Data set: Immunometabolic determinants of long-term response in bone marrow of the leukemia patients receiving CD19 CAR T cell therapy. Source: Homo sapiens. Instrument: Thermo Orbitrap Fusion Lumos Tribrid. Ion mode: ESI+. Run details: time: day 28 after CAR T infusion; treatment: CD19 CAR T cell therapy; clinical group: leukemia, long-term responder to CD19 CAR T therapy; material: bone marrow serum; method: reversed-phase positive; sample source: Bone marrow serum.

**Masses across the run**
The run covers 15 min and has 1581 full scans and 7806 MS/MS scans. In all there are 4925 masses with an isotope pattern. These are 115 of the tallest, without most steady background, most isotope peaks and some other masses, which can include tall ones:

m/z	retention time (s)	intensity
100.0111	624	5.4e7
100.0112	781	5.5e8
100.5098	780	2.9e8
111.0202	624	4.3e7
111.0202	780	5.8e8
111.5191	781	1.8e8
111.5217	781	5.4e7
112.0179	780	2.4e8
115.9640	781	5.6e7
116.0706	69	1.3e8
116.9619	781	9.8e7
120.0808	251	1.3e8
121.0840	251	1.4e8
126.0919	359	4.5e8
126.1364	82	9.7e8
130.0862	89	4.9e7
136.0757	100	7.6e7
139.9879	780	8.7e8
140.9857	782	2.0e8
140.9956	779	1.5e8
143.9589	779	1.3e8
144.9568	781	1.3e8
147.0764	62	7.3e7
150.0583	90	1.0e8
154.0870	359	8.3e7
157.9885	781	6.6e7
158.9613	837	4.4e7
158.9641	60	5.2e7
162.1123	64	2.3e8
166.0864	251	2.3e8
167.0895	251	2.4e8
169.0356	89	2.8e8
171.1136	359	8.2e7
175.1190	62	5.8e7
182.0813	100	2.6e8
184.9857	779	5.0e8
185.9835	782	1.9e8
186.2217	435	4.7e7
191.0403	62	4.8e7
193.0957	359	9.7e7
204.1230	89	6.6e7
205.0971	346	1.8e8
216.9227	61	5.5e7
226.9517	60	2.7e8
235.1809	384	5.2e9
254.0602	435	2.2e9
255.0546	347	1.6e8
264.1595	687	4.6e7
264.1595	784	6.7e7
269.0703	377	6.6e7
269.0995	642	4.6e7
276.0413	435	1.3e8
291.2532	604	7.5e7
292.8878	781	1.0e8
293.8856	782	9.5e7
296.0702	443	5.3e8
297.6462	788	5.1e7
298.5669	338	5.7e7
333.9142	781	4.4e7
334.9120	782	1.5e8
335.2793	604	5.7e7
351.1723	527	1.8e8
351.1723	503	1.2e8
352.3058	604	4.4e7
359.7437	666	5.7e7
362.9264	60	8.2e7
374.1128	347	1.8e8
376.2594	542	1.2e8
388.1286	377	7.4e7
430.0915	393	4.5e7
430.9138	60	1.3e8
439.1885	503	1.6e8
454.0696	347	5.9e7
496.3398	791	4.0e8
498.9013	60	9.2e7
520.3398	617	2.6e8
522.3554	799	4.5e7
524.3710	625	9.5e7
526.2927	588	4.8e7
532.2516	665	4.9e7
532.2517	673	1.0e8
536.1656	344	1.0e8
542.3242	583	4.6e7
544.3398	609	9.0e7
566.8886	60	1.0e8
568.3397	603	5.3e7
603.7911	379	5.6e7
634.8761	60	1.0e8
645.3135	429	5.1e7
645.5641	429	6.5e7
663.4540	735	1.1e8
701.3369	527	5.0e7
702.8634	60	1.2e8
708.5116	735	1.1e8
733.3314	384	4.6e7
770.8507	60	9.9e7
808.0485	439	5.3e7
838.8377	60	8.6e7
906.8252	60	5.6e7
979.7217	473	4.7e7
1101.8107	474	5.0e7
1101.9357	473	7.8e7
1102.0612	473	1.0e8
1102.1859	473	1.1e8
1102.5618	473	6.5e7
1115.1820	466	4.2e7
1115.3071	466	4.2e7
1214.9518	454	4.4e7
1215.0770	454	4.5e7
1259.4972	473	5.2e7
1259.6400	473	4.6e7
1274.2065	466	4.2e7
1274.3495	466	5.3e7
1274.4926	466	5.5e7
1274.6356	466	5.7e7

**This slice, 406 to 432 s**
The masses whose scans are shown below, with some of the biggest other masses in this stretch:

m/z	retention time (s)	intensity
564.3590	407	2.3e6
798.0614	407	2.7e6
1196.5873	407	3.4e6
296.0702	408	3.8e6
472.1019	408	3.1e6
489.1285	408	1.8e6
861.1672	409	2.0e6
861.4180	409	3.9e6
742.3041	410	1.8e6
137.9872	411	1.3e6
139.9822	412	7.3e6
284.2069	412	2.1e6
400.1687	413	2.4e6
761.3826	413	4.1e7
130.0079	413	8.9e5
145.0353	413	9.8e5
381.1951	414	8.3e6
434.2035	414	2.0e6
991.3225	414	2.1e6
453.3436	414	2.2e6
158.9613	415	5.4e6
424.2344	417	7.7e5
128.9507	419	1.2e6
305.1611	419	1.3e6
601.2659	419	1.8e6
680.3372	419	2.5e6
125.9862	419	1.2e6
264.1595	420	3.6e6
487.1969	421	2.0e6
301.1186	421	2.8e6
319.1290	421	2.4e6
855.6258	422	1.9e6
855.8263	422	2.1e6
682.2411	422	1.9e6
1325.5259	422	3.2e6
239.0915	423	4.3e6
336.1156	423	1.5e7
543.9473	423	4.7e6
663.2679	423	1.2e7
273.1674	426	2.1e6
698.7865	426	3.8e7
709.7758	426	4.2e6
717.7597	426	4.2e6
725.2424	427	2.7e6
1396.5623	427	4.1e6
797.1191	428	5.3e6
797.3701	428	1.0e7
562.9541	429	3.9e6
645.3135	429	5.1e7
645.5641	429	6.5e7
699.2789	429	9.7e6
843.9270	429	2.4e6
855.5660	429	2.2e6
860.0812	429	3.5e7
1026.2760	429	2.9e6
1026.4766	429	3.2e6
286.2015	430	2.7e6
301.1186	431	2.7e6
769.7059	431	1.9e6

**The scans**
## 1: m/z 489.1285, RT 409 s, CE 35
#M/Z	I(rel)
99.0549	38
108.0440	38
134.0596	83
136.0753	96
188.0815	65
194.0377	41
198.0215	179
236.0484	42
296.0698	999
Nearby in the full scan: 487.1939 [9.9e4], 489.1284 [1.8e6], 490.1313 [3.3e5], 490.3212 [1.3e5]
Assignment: C18H25N4O10S+; most likely C18H21N3O10S as [M+NH4]+. No structure assigned. Estimated probability 0.95.
Chance of each structure for C18H21N3O10S [M+NH4]+: CC(=O)Nc1ccc(S(=O)(=O)N(c2cc(C)on2)C2OC(C(=O)O)C(O)C(O)C2O)cc1 (in silico): 19%; none of these: 81%
Fragment ions: 134.0596 C8H8NO+; 136.0753 C8H10NO+; 188.0815 C10H10N3O+; 194.0377 C8H8N3OS+; 198.0215 C8H8NO3S+; 296.0698 C12H14N3O4S+

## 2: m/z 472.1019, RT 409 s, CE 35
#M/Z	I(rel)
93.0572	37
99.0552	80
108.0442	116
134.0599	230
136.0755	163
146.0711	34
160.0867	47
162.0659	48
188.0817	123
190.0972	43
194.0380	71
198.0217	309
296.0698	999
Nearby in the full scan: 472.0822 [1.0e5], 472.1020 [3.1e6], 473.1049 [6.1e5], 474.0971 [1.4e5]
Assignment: Elutes with scan 1, and the two masses fit one molecule, C18H21N3O10S, as [M+NH4]+ there and [M+H]+ here. That would make the ion C18H22N3O10S+.
Chance of each structure for C18H21N3O10S [M+H]+: CC(=O)Nc1ccc(S(=O)(=O)N(c2cc(C)on2)C2OC(C(=O)O)C(O)C(O)C2O)cc1 (in silico): 18%; CC(=O)Nc1ccc(S(=O)(=O)Nc2cc(CC3OC(C(=O)O)C(O)C(O)C3O)on2)cc1 (in silico): 3%; none of these: 79%
Fragment ions: 99.0552 C4H7N2O+; 108.0442 C6H6NO+; 134.0599 C8H8NO+; 136.0755 C8H10NO+; 160.0867 C9H10N3+; 162.0659 C8H8N3O+; 188.0817 C10H10N3O+; 190.0972 C10H12N3O+; 194.0380 C8H8N3OS+; 198.0217 C8H8NO3S+; 296.0698 C12H14N3O4S+

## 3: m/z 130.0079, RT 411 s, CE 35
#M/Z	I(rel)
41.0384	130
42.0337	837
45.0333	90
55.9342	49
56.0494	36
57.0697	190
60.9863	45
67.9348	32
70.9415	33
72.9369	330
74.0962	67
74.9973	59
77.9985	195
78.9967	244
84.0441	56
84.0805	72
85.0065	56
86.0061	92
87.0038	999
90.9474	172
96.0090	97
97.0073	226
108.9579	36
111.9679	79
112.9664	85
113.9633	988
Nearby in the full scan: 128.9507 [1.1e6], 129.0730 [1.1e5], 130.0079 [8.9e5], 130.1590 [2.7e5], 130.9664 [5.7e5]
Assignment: No annotation.

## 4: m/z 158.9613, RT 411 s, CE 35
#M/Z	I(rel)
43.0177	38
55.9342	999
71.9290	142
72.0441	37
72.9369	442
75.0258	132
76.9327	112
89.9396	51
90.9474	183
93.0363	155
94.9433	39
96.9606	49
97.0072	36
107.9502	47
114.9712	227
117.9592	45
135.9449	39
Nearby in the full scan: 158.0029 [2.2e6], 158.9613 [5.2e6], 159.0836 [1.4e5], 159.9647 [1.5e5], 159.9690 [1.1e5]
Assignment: Likely salt cluster ion. Estimated probability 0.80.

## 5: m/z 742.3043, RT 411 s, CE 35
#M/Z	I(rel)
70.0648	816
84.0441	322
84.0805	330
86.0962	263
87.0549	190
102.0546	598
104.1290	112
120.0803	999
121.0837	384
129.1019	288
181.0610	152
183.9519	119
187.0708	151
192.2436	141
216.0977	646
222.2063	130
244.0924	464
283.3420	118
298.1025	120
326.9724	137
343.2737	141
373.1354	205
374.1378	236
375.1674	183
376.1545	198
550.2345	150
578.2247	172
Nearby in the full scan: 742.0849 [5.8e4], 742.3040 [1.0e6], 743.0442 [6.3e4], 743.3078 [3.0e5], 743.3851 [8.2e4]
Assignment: [M+H]+ of C34H43N7O12; a weak lead is NC(=O)CC(N)C(=O)NC(CCC(=O)O)C(=O)NC(CCC(=O)O)C(=O)NCC(=O)NC(Cc1ccccc1)C(=O)NC(Cc1ccccc1)C(=O)O or something close to it. Estimated probability 0.69. Likely class: Polypeptides. This scan alone may not settle the call.
Fragment ions: 70.0648 C4H8N+; 84.0441 C4H6NO+; 84.0805 C5H10N+; 86.0962 C5H12N+; 87.0549 C3H7N2O+; 102.0546 C4H8NO2+; 120.0803 C8H10N+; 129.1019 C6H13N2O+; 181.0610 C8H9N2O3+; 187.0708 C7H11N2O4+; 244.0924 C9H14N3O5+; 298.1025 C12H16N3O6+; 343.2737 C22H35N2O+; 374.1378 C23H20NO4+; 550.2345 C21H36N5O12+

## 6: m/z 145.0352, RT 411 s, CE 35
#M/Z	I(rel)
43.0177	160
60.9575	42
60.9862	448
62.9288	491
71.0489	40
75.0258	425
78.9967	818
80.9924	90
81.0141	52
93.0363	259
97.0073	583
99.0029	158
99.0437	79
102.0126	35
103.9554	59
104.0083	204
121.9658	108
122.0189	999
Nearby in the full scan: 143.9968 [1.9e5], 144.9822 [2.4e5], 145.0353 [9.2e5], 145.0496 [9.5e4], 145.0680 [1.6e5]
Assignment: Not annotated.

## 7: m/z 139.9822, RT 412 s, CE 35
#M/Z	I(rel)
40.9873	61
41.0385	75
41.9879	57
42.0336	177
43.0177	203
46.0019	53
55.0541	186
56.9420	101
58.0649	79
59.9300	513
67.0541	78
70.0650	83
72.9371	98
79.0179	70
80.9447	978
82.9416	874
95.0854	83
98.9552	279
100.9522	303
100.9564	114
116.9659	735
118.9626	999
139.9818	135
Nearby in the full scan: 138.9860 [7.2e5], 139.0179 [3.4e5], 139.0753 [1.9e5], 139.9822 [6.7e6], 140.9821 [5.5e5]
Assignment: Likely inorganic or metal-containing ion. Estimated probability 0.80.

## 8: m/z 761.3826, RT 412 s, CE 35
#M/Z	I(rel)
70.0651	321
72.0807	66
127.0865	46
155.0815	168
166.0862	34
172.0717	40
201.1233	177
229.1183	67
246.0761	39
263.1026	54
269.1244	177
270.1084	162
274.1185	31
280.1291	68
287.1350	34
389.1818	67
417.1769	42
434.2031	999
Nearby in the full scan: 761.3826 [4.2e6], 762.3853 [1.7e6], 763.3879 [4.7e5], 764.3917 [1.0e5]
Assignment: C35H53N8O11+; most likely C35H52N8O11 as [M+H]+. No structure assigned. Estimated probability 0.75. Likely class: Carboxylic acids and derivatives.
Fragment ions: 70.0651 C4H8N+; 72.0807 C4H10N+; 127.0865 C6H11N2O+; 155.0815 C7H11N2O2+; 201.1233 C9H17N2O3+; 417.1769 C21H21N8O2+; 434.2031 C20H28N5O6+

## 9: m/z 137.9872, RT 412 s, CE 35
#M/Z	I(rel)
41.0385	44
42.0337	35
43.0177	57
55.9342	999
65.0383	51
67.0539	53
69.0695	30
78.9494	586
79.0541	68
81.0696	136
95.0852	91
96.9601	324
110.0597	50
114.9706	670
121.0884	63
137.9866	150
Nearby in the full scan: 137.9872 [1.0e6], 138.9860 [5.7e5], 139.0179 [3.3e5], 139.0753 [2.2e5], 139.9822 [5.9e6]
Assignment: No annotation.

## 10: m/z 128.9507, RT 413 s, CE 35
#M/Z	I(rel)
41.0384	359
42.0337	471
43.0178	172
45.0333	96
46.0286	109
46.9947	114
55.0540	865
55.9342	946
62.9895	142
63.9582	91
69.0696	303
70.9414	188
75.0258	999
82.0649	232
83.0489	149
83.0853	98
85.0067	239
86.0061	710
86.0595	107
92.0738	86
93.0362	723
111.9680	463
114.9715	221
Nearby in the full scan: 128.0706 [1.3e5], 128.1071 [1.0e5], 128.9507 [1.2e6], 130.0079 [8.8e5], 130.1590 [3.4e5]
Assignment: Unassigned.

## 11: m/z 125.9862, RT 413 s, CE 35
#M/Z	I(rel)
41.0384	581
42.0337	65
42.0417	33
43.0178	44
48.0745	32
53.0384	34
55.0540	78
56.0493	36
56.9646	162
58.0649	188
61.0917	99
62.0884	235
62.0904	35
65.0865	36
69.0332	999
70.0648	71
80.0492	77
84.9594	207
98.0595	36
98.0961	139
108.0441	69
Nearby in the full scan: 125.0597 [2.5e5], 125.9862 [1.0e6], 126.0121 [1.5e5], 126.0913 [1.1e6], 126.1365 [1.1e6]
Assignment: No confident match or formula. The spectrum may be mixed.

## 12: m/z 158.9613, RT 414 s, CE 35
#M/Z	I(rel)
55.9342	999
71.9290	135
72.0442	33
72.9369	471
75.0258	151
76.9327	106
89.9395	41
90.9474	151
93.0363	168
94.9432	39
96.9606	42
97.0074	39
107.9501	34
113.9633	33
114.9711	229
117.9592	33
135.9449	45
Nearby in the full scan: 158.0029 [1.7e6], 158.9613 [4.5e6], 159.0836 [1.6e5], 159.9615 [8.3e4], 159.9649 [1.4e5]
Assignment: Likely salt cluster ion. Estimated probability 0.80.

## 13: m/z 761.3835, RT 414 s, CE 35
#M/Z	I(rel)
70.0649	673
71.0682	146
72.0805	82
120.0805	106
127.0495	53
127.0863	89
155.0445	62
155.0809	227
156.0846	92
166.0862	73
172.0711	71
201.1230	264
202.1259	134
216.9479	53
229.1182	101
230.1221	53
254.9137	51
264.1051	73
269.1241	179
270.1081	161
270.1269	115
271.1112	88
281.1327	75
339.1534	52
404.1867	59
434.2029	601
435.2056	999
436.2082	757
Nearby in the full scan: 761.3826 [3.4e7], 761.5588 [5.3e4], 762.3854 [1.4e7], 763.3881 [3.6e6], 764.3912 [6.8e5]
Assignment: Ion formula probably C35H53N8O11+. This scan alone may not settle the call. Estimated probability 0.73.
Fragment ions: 70.0649 C4H8N+; 72.0805 C4H10N+; 120.0805 C8H10N+; 127.0495 C5H7N2O2+; 127.0863 C6H11N2O+; 155.0445 C6H7N2O3+; 155.0809 C7H11N2O2+; 166.0862 C9H12NO2+; 172.0711 C6H10N3O3+; 201.1230 C9H17N2O3+; 270.1269 C20H16N+; 271.1112 C20H15O+; 339.1534 C16H23N2O6+; 434.2029 C20H28N5O6+; 435.2056 C15H29N7O8+•; 436.2082 C22H26N7O3+

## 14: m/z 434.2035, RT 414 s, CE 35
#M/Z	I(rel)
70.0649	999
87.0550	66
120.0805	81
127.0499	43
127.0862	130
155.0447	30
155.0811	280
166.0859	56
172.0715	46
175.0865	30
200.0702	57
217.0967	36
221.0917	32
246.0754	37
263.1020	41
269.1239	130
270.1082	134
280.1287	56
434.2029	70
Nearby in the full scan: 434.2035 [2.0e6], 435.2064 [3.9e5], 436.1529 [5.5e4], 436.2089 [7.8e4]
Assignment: Appears at about the same time as scan 8, whose fragments include this mass, so it may be a piece broken off in the ion source. Going by this scan only: C20H28N5O6+; most likely C20H27N5O6 as [M+H]+. No structure assigned. Estimated probability 0.96. Likely class: Polypeptides.
Chance of each structure for C20H27N5O6 [M+H]+: NC(=O)CC(NC(=O)C(Cc1ccccc1)NC(=O)CNC(=O)C1CCCN1)C(=O)O (in silico): 16%; none of these: 84%
Fragment ions: 70.0649 C4H8N+; 87.0550 C3H7N2O+; 120.0805 C8H10N+; 127.0499 C5H7N2O2+; 127.0862 C6H11N2O+; 155.0811 C7H11N2O2+; 166.0859 C9H12NO2+; 172.0715 C6H10N3O3+; 200.0702 C12H10NO2+; 263.1020 C13H15N2O4+; 269.1239 C11H17N4O4+; 270.1082 C11H16N3O5+; 280.1287 C13H18N3O4+; 434.2029 C20H28N5O6+ (precursor)

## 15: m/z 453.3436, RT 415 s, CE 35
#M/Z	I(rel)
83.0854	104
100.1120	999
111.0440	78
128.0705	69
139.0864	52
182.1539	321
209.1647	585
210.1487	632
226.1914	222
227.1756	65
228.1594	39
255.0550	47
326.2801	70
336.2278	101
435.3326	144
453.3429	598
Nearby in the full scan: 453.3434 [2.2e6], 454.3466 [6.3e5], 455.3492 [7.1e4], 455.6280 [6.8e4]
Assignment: The ion is C24H45N4O4+. Estimated probability 0.99. Likely class: Lactams.
Fragment ions: 83.0854 C6H11+; 100.1120 C6H14N+; 111.0440 C6H7O2+; 128.0705 C6H10NO2+; 139.0864 C7H11N2O+; 182.1539 C11H20NO+; 209.1647 C12H21N2O+; 210.1487 C12H20NO2+; 226.1914 C12H24N3O+; 227.1756 C12H23N2O2+; 326.2801 C18H36N3O2+; 336.2278 C18H30N3O3+; 435.3326 C24H43N4O3+; 453.3429 C24H45N4O4+ (precursor)

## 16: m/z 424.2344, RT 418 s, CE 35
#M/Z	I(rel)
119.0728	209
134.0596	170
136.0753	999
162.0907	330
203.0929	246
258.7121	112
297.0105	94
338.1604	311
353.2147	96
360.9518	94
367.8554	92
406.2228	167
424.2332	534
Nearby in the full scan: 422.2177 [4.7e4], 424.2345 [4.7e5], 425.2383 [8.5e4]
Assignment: C23H30N5O3+; most likely C23H29N5O3 as [M+H]+. No structure assigned. Estimated probability 0.96. Likely class: Diazinanes.
Chance of each structure for C23H29N5O3 [M+H]+: CCC(C(C)O)n1ncn(-c2ccc(N3CCN(c4ccc(O)cc4)CC3)cc2)c1=O: 50%; none of these: 50%
Fragment ions: 119.0728 C8H9N+•; 134.0596 C8H8NO+; 136.0753 C8H10NO+; 162.0907 C10H12NO+; 203.0929 C10H11N4O+; 338.1604 C18H20N5O2+; 406.2228 C23H28N5O2+; 424.2332 C23H30N5O3+ (precursor)

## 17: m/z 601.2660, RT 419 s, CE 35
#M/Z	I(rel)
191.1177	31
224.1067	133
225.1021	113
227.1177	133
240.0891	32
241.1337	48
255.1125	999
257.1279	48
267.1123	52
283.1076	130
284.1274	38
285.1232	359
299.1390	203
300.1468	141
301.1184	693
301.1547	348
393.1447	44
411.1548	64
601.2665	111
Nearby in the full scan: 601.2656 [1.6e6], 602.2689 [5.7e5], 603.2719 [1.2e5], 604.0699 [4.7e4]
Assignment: C33H37N4O7+; most likely C33H36N4O7 as [M+H]+. No structure assigned. Estimated probability 0.98. Likely class: Tetrapyrroles and derivatives.
Fragment ions: 224.1067 C15H14NO+; 225.1021 C14H13N2O+; 227.1177 C14H15N2O+; 241.1337 C15H17N2O+; 255.1125 C15H15N2O2+; 257.1279 C15H17N2O2+; 267.1123 C16H15N2O2+; 283.1076 C16H15N2O3+; 285.1232 C16H17N2O3+; 299.1390 C17H19N2O3+; 300.1468 C17H20N2O3+•; 301.1184 C16H17N2O4+; 301.1547 C17H21N2O3+; 411.1548 C22H23N2O6+; 601.2665 C33H37N4O7+ (precursor)

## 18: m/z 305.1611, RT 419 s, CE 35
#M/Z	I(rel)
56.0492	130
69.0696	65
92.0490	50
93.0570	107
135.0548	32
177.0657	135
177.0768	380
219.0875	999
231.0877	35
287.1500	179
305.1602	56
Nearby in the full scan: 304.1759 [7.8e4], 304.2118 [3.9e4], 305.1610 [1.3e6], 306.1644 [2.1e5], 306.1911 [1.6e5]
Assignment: C15H21N4O3+; most likely C15H20N4O3 as [M+H]+. No structure assigned. Estimated probability 0.91. Likely class: Benzene and substituted derivatives.
Chance of each structure for C15H20N4O3 [M+H]+: CCC(C(C)O)n1ncn(-c2ccc(NC(C)=O)cc2)c1=O: 49%; none of these: 51%
Fragment ions: 56.0492 C3H6N+; 69.0696 C5H9+; 92.0490 C6H6N+; 93.0570 C6H7N+•; 177.0657 C9H9N2O2+; 177.0768 C8H9N4O+; 219.0875 C10H11N4O2+; 287.1500 C15H19N4O2+; 305.1602 C15H21N4O3+ (precursor)

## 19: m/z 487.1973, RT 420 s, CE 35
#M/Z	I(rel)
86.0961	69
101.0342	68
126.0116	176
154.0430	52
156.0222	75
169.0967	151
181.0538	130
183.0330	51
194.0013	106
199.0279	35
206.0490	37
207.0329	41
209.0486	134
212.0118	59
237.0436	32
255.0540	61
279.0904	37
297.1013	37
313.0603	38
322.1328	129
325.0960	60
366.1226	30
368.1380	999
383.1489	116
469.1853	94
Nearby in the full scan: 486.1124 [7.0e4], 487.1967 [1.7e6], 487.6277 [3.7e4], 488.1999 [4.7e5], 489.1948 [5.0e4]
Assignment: Unknown.

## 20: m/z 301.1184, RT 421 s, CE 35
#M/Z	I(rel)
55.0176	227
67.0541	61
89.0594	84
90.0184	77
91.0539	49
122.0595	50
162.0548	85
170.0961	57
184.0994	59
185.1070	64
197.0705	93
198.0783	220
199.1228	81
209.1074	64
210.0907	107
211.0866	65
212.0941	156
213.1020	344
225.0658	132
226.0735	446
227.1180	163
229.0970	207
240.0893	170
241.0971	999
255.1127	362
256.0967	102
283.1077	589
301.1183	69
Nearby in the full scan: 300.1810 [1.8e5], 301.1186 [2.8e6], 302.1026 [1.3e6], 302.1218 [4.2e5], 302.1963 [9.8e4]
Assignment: The ion is C16H17N2O4+. Estimated probability 0.91.
Fragment ions: 55.0176 C3H3O+; 67.0541 C5H7+; 90.0184 C2H4NO3+; 91.0539 C7H7+; 122.0595 C7H8NO+; 162.0548 C9H8NO2+; 170.0961 C12H12N+; 185.1070 C12H13N2+; 197.0705 C12H9N2O+; 198.0783 C12H10N2O+•; 199.1228 C13H15N2+; 209.1074 C14H13N2+; 210.0907 C14H12NO+; 211.0866 C13H11N2O+; 212.0941 C13H12N2O+•; 213.1020 C13H13N2O+; 225.0658 C13H9N2O2+; 226.0735 C13H10N2O2+•; 227.1180 C14H15N2O+; 229.0970 C13H13N2O2+; 240.0893 C14H12N2O2+•; 241.0971 C14H13N2O2+; 255.1127 C15H15N2O2+; 256.0967 C15H14NO3+; 283.1077 C16H15N2O3+; 301.1183 C16H17N2O4+ (precursor)

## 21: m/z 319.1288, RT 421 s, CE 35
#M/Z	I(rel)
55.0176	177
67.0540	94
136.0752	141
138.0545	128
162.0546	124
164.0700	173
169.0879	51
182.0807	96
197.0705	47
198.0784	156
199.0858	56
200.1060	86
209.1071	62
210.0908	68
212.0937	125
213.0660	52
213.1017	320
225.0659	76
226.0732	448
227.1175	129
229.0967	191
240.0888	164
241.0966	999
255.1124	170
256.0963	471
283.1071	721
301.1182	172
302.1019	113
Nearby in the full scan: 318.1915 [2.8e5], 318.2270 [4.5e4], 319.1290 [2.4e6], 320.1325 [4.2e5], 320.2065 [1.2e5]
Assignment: C16H19N2O5+; most likely C16H18N2O5 as [M+H]+. No structure assigned. Estimated probability 0.93.
Chance of each structure for C16H18N2O5 [M+H]+: C=CC1=C(C)C(=O)NC1(O)C=C1NC(=O)C(CCC(=O)O)=C1C: 19%; C=CC1=C(C)C(=O)NC1=CC1(O)NC(=O)C(CCC(=O)O)=C1C: 8%; C=CC1=C(C)C(O)(C=C2NC(=O)C(CCC(=O)O)=C2C)NC1=O: 6%; none of these: 67%
Fragment ions: 55.0176 C3H3O+; 67.0540 C5H7+; 136.0752 C8H10NO+; 138.0545 C7H8NO2+; 162.0546 C9H8NO2+; 164.0700 C9H10NO2+; 182.0807 C9H12NO3+; 197.0705 C12H9N2O+; 198.0784 C12H10N2O+•; 199.0858 C12H11N2O+; 200.1060 C13H14NO+; 209.1071 C14H13N2+; 210.0908 C14H12NO+; 212.0937 C13H12N2O+•; 213.0660 C12H9N2O2+; 213.1017 C13H13N2O+; 225.0659 C13H9N2O2+; 226.0732 C13H10N2O2+•; 227.1175 C14H15N2O+; 229.0967 C13H13N2O2+; 240.0888 C14H12N2O2+•; 241.0966 C14H13N2O2+; 255.1124 C15H15N2O2+; 256.0963 C15H14NO3+; 283.1071 C16H15N2O3+; 301.1182 C16H17N2O4+; 302.1019 C16H16NO5+

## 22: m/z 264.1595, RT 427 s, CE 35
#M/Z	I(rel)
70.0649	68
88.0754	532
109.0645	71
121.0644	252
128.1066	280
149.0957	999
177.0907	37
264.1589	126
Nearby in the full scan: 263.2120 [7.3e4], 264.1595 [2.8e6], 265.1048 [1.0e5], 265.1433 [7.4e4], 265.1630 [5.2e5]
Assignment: The ion is C15H22NO3+. Estimated probability 1.00. Likely class: Organooxygen compounds.
Fragment ions: 70.0649 C4H8N+; 88.0754 C4H10NO+; 109.0645 C7H9O+; 121.0644 C8H9O+; 128.1066 C7H14NO+; 149.0957 C10H13O+; 264.1589 C15H22NO3+ (precursor)

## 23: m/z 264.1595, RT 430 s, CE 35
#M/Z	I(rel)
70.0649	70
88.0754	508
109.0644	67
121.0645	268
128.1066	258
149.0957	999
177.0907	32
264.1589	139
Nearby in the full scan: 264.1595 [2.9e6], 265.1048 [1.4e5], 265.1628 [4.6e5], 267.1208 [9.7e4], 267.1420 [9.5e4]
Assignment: C15H22NO3+; most likely C15H21NO3 as [M+H]+. No structure assigned. Estimated probability 0.99. Likely class: Organooxygen compounds.
Chance of each structure for C15H21NO3 [M+H]+: 1-(4-methoxyphenyl)-2-methyl-2-morpholin-4-ylpropan-1-one, COc1ccc(C(=O)C(C)(C)N2CCOCC2)cc1: 49%; 1-(3-methoxyphenyl)-2-methyl-2-morpholin-4-ylpropan-1-one, COc1cccc(C(=O)C(C)(C)N2CCOCC2)c1: 26%; none of these: 25%
Fragment ions: 70.0649 C4H8N+; 88.0754 C4H10NO+; 109.0644 C7H9O+; 121.0645 C8H9O+; 128.1066 C7H14NO+; 149.0957 C10H13O+; 264.1589 C15H22NO3+ (precursor)

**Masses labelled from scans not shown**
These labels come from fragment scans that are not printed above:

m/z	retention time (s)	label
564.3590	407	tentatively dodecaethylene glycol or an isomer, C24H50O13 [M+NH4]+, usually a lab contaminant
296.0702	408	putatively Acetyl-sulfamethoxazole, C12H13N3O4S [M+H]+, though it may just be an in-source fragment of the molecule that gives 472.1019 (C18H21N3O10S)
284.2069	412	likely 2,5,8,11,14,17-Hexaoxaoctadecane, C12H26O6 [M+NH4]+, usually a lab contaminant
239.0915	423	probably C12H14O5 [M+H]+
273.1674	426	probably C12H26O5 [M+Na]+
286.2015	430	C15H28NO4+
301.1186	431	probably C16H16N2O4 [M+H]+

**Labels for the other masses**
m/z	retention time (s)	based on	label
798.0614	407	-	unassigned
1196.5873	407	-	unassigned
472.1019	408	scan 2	probably C18H21N3O10S [M+H]+
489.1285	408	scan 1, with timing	probably [M+NH4]+ of the molecule that gives 472.1019 (C18H21N3O10S)
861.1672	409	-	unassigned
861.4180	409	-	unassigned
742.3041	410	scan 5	tentatively NC(=O)CC(N)C(=O)NC(CCC(=O)O)C(=O)NC(CCC(=O)O)C(=O)NCC(=O)NC(Cc1ccccc1)C(=O)NC(Cc1ccccc1)C(=O)O or an isomer, C34H43N7O12 [M+H]+
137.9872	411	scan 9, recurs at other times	unassigned (perhaps background, or a peak's tail)
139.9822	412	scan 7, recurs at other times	probably an inorganic or metal-containing ion (perhaps background, or a peak's tail)
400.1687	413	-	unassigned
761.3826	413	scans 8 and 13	probably C35H52N8O11 [M+H]+
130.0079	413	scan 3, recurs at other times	unassigned (perhaps background, or a peak's tail)
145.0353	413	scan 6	unassigned
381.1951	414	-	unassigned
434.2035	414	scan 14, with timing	C20H28N5O6+, probably an in-source fragment of the molecule that gives 761.3826 (C35H52N8O11)
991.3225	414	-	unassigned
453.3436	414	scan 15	C24H45N4O4+
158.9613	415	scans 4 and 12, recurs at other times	probably a salt cluster ion (perhaps background, or a peak's tail)
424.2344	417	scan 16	probably C23H29N5O3 [M+H]+
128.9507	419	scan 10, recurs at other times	unassigned (perhaps background, or a peak's tail)
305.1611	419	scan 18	probably C15H20N4O3 [M+H]+
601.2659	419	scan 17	probably C33H36N4O7 [M+H]+
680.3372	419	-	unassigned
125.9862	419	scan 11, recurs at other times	unassigned (perhaps background, or a peak's tail)
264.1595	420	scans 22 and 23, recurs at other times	probably C15H21NO3 [M+H]+ (perhaps background, or a peak's tail)
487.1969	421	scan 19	unassigned
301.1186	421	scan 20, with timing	probably [M+H-H2O]+ of the molecule that gives 319.1290 (C16H18N2O5)
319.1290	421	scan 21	probably C16H18N2O5 [M+H]+
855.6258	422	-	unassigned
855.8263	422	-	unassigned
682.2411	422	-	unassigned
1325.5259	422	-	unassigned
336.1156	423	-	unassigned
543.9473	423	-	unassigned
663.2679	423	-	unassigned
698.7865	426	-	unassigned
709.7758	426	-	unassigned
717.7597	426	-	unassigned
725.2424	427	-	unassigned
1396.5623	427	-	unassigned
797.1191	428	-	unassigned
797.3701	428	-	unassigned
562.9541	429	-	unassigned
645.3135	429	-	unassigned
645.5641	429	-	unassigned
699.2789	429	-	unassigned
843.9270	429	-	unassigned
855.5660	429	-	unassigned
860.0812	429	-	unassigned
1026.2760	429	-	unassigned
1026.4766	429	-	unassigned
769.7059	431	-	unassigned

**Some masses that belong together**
- At 408 s, 2 masses probably come from one molecule, C18H21N3O10S: 472.1019 [M+H]+ and 489.1285 [M+NH4]+.
- At 413 s, 2 masses probably come from one molecule, C35H52N8O11: 761.3826 [M+H]+ and 434.2035 fragment.
- At 421 s, 2 masses probably come from one molecule, C16H18N2O5: 319.1290 [M+H]+ and 301.1186 [M+H-H2O]+.